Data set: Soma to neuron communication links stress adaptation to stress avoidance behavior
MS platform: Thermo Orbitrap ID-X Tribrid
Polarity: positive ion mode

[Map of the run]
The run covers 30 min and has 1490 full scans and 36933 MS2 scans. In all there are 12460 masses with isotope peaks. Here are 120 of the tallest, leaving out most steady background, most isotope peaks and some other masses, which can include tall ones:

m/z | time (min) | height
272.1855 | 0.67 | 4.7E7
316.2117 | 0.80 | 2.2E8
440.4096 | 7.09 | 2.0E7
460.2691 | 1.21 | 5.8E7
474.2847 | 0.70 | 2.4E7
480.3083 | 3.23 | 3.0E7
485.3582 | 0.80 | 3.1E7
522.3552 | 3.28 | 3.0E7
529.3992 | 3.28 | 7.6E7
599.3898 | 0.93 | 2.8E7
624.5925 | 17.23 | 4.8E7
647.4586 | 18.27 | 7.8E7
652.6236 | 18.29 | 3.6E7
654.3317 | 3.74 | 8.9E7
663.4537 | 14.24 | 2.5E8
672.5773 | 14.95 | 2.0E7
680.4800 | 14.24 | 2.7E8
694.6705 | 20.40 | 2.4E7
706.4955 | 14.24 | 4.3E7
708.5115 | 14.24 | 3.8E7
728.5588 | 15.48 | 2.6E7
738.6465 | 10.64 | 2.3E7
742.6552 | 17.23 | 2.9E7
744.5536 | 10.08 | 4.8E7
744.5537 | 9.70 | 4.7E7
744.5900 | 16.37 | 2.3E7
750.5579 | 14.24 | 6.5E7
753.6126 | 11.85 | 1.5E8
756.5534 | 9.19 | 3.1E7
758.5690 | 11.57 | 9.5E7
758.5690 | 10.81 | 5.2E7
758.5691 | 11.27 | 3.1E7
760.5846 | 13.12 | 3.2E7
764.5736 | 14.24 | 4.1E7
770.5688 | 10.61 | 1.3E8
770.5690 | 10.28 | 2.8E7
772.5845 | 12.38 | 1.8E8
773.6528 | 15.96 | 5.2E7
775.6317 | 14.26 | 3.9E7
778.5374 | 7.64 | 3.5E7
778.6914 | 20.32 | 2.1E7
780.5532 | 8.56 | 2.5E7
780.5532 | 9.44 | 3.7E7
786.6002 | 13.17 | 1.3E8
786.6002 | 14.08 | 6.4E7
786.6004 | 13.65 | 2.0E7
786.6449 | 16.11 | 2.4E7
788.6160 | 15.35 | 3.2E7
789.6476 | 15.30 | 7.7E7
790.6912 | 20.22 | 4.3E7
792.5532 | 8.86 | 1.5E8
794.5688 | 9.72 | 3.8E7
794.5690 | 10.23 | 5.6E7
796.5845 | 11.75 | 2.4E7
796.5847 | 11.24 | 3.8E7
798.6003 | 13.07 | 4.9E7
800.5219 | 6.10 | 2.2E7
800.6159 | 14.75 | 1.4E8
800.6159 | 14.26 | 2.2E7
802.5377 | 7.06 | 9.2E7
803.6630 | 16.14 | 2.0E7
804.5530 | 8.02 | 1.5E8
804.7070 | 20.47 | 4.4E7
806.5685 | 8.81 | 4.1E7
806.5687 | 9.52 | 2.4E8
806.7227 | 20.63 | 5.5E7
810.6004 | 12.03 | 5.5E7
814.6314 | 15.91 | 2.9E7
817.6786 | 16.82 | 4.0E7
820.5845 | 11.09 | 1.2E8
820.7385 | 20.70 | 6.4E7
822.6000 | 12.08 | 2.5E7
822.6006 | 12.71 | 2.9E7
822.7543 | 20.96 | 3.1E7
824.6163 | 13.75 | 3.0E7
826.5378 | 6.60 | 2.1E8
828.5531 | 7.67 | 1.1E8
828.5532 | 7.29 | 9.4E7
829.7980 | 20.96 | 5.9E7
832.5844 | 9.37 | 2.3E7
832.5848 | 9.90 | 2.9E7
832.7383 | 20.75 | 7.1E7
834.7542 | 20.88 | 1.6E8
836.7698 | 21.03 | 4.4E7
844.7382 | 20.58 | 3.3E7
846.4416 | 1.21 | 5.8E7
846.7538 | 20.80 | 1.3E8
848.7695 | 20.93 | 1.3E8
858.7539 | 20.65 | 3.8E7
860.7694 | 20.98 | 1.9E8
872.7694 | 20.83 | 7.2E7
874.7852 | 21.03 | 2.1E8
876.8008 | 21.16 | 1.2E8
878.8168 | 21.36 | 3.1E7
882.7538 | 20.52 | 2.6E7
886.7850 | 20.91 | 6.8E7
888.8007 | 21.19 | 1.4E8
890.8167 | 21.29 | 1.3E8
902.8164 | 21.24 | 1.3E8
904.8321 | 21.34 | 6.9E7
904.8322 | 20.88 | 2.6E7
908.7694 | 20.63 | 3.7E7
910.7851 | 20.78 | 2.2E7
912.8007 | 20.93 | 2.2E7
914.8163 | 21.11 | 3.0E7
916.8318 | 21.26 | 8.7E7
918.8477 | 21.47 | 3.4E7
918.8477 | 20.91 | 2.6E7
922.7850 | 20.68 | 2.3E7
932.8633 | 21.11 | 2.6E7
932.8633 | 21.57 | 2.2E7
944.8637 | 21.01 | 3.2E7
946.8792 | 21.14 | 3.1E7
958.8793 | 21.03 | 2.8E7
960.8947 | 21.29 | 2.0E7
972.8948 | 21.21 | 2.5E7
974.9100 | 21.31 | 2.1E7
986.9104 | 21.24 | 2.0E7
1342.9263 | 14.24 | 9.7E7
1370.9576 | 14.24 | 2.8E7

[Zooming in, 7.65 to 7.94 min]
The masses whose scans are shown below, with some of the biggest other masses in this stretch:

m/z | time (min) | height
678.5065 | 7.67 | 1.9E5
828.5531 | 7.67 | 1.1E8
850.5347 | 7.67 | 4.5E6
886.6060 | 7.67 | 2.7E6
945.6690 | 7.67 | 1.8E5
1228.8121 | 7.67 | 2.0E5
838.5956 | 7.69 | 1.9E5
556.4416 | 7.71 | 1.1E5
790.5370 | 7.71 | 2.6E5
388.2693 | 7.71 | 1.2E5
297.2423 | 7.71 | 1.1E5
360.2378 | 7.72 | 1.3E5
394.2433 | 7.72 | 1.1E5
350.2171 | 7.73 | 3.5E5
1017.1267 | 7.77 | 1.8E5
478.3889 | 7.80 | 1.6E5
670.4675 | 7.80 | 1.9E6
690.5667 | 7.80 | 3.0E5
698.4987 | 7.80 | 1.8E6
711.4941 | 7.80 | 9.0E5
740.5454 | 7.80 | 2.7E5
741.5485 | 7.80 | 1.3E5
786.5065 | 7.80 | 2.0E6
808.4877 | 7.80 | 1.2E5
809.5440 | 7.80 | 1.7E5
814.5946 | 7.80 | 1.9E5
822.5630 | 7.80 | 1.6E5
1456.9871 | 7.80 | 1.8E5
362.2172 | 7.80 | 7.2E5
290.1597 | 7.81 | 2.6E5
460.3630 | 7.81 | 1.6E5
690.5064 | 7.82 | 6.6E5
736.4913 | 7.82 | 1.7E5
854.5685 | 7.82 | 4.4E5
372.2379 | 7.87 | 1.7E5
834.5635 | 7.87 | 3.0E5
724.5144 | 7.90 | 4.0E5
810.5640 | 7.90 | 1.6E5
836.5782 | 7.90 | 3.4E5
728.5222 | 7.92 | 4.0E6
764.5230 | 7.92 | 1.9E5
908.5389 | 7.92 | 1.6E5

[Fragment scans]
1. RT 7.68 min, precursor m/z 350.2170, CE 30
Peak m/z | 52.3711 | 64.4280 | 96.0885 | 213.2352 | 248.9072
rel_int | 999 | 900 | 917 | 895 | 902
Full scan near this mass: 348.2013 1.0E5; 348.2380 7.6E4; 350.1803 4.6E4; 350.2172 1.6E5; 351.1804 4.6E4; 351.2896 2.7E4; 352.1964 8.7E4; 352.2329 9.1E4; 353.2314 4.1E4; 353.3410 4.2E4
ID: Best ion formula, uncertain: C16H32NO7+. This ion alone may not settle the call. Much of the strong signal is not assigned to this ion.

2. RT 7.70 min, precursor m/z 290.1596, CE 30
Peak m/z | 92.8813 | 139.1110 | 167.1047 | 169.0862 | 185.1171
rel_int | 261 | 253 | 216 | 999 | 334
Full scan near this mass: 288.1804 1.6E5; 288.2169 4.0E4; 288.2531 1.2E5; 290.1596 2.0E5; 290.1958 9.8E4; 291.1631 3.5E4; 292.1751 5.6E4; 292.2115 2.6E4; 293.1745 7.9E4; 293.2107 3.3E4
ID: Ion C13H24NO6+, likely [M+NH4]+ of C13H20O6; structure open. This scan alone may not settle the call.
Assigned peaks: m/z 139.1110 C9H15O+; m/z 169.0862 C9H13O3+; m/z 185.1171 C10H17O3+

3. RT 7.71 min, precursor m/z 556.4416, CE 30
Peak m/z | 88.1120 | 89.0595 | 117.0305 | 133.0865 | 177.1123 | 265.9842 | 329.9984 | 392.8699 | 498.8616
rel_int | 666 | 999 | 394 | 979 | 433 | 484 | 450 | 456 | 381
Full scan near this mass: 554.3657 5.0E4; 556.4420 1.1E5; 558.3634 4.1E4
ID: Best ion formula, uncertain: C28H62NO9+.
Assigned peaks: m/z 89.0595 C4H9O2+; m/z 133.0865 C6H13O3+; m/z 177.1123 C8H17O4+

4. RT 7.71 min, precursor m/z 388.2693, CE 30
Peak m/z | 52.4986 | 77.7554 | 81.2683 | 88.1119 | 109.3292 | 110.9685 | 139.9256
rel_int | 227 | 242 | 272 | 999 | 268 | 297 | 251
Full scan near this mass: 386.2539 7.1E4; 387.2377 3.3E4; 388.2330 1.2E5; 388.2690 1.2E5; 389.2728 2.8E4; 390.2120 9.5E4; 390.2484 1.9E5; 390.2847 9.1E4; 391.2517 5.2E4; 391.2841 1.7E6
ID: Best ion formula, uncertain: C20H38NO6+. This scan alone may not settle the call. Much of the strong signal is not assigned to this ion.

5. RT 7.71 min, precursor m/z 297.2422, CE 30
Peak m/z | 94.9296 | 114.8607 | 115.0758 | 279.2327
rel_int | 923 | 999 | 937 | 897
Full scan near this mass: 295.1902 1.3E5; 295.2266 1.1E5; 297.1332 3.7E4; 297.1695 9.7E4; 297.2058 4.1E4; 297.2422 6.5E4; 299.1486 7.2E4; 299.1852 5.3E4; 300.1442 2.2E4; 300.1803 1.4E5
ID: Ion C18H33O3+, likely [M+H]+ of C18H32O3; structure open. Much of the strong signal is not assigned to this ion. The spectrum may be mixed.

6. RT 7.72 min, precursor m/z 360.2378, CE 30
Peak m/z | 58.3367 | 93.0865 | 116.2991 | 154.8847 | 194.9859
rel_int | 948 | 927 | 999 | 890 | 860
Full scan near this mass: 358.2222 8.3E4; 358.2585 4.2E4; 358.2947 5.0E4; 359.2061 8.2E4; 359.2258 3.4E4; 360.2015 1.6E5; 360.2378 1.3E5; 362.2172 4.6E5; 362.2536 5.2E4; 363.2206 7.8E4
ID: Best ion formula, uncertain: C18H34NO6+. This scan alone may not settle the call. Much of the strong signal is not assigned to this ion. The spectrum may be mixed.

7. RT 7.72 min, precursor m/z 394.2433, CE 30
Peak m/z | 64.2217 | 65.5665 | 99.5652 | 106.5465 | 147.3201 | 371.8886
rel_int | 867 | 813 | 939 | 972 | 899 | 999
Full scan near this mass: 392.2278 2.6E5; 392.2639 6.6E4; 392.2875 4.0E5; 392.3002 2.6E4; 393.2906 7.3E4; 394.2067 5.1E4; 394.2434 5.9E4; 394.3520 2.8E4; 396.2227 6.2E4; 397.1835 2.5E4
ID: Best ion formula, uncertain: C18H36NO8+. This ion alone may not settle the call. Much of the strong signal is not assigned to this ion. The spectrum may be mixed.

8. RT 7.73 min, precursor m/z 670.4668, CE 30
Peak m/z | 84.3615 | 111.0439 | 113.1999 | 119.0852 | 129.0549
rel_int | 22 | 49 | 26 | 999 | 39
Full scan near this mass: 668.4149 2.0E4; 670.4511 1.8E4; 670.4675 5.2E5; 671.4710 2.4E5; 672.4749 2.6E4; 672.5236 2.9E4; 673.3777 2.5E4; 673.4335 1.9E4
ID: Best ion formula, uncertain: C40H64NO7+. This scan alone may not settle the call.
Assigned peaks: m/z 111.0439 C6H7O2+; m/z 119.0852 C9H11+

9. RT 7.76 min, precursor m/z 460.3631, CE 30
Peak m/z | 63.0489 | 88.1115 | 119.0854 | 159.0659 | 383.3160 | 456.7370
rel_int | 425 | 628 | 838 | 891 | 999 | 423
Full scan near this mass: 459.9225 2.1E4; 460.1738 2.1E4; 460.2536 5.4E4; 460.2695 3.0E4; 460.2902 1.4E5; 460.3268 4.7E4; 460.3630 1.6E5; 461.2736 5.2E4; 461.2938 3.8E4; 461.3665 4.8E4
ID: Composition C25H50NO6+; not identified further.
Assigned peaks: m/z 119.0854 C9H11+; m/z 159.0659 C7H11O4+; m/z 383.3160 C23H43O4+

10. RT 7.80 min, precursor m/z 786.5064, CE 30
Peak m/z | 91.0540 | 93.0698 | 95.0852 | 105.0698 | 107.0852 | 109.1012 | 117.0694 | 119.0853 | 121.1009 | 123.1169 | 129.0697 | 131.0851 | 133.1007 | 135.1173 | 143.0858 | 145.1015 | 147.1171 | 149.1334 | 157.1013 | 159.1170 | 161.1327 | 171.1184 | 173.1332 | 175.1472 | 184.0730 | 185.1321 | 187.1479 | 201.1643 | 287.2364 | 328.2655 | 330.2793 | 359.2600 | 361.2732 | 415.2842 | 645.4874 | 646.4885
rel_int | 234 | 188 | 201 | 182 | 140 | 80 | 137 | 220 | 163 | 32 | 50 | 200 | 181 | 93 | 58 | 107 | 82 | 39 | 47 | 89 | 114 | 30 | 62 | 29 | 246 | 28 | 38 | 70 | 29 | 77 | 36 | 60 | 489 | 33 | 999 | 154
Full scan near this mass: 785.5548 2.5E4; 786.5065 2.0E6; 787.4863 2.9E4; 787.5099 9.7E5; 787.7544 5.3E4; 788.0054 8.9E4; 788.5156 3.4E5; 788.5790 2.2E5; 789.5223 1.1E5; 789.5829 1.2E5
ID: Composition C45H73NO8P+; not identified further. Class: Glycerophospholipids.
Assigned peaks: m/z 91.0540 C7H7+; m/z 93.0698 C7H9+; m/z 95.0852 C7H11+; m/z 105.0698 C8H9+; m/z 107.0852 C8H11+; m/z 109.1012 C8H13+; m/z 117.0694 C9H9+; m/z 119.0853 C9H11+; m/z 121.1009 C9H13+; m/z 129.0697 C10H9+; m/z 131.0851 C10H11+; m/z 133.1007 C10H13+; m/z 135.1173 C10H15+; m/z 143.0858 C11H11+; m/z 145.1015 C11H13+; m/z 147.1171 C11H15+; m/z 157.1013 C12H13+; m/z 159.1170 C12H15+; m/z 161.1327 C12H17+; m/z 184.0730 C5H15NO4P+; m/z 201.1643 C15H21+; m/z 361.2732 C23H37O3+; m/z 645.4874 C43H65O4+

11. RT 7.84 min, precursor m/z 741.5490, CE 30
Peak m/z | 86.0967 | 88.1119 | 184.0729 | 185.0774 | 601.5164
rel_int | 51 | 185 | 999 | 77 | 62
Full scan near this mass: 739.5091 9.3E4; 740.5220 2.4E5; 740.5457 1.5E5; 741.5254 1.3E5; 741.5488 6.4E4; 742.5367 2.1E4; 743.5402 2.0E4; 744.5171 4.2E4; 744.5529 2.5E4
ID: Small ions: 88.1119 C5H14N+, 86.0967 C5H12N+. The spectrum may be mixed.

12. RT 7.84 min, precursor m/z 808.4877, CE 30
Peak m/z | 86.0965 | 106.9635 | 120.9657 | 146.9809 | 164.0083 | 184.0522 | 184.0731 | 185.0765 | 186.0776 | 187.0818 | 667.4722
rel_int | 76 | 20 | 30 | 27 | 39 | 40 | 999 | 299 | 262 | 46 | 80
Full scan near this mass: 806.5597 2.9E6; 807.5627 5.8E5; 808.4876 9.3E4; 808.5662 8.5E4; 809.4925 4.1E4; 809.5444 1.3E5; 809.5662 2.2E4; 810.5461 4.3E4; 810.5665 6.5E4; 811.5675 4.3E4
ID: Composition C45H72NNaO8P+; not identified further. Class: Glycerophospholipids. This ion alone may not settle the call.
Assigned peaks: m/z 86.0965 C5H12N+

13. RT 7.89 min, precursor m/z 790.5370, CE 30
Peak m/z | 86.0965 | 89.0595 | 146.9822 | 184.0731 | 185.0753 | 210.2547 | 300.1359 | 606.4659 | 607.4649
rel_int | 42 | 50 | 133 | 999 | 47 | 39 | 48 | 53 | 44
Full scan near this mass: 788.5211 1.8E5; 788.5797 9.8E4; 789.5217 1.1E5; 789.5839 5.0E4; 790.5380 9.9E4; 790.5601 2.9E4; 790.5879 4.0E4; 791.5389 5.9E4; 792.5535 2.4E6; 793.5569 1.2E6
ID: Best ion formula, uncertain: C45H77NO8P+.
Assigned peaks: m/z 86.0965 C5H12N+; m/z 184.0731 C5H15NO4P+; m/z 300.1359 C14H23NO4P+; m/z 606.4659 C43H60NO+

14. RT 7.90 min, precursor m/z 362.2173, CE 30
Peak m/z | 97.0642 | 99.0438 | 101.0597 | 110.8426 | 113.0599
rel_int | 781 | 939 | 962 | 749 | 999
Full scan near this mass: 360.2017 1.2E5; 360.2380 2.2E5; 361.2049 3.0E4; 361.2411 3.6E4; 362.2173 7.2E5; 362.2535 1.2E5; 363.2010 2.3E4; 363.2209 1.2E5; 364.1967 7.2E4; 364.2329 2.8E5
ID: Composition C17H32NO7+; not identified further.
Assigned peaks: m/z 97.0642 C6H9O+; m/z 99.0438 C5H7O2+; m/z 101.0597 C5H9O2+; m/z 113.0599 C6H9O2+

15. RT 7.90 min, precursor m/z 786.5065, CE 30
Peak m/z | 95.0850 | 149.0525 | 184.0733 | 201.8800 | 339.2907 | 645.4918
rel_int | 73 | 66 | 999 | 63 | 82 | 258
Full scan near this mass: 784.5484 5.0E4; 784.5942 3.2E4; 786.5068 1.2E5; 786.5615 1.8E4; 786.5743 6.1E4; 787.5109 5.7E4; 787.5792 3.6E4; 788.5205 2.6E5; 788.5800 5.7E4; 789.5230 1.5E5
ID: Composition C45H73NO8P+; not identified further. Class: Glycerophospholipids.
Assigned peaks: m/z 95.0850 C7H11+; m/z 184.0733 C5H15NO4P+

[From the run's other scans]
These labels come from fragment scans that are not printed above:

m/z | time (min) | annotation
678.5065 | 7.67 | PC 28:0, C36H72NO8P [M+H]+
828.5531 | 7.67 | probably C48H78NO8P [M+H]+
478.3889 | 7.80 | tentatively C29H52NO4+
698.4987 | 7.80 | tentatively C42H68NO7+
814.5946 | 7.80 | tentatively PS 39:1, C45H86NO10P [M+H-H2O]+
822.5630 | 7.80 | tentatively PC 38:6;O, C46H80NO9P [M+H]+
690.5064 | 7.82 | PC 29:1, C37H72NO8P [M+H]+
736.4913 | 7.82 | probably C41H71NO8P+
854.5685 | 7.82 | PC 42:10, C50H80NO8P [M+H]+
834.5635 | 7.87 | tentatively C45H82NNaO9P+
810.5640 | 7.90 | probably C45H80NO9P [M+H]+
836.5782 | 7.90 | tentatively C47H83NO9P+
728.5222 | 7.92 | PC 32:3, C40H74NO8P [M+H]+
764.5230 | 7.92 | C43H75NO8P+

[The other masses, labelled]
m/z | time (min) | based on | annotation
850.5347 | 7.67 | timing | probably [M+Na]+ of the molecule that gives 828.5531 (C48H78NO8P)
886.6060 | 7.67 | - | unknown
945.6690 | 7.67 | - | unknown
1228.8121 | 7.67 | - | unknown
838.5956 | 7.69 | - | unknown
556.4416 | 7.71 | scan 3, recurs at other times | tentatively C28H62NO9+ (perhaps background, or a peak's tail)
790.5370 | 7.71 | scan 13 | tentatively C45H77NO8P+
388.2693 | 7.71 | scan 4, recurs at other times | tentatively C20H38NO6+ (the spectrum may be mixed) (perhaps background, or a peak's tail)
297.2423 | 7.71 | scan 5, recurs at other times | probably C18H32O3 [M+H]+ (the spectrum may be mixed) (perhaps background, or a peak's tail)
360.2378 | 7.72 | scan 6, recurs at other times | tentatively C18H34NO6+ (the spectrum may be mixed) (perhaps background, or a peak's tail)
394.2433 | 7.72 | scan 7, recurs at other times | tentatively C18H36NO8+ (the spectrum may be mixed) (perhaps background, or a peak's tail)
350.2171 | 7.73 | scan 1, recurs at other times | tentatively C16H32NO7+ (the spectrum may be mixed) (perhaps background, or a peak's tail)
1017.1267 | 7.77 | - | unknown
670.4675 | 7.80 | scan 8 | tentatively C40H64NO7+
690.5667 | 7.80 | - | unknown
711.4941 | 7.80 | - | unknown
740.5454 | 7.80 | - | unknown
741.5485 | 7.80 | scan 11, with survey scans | probably an isotope peak of 740.5454
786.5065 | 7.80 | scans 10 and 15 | C45H73NO8P+
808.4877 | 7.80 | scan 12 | probably C45H72NNaO8P+
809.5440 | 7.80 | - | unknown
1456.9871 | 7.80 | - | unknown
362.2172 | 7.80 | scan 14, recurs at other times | C17H32NO7+ (perhaps background, or a peak's tail)
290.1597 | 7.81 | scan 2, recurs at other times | probably C13H20O6 [M+NH4]+ (perhaps background, or a peak's tail)
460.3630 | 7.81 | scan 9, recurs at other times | C25H50NO6+ (perhaps background, or a peak's tail)
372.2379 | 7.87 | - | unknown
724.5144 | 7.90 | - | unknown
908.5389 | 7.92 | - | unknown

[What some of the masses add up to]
- At 7.67 min, 2 masses probably come from one molecule, C48H78NO8P: 828.5531 [M+H]+ and 850.5347 [M+Na]+.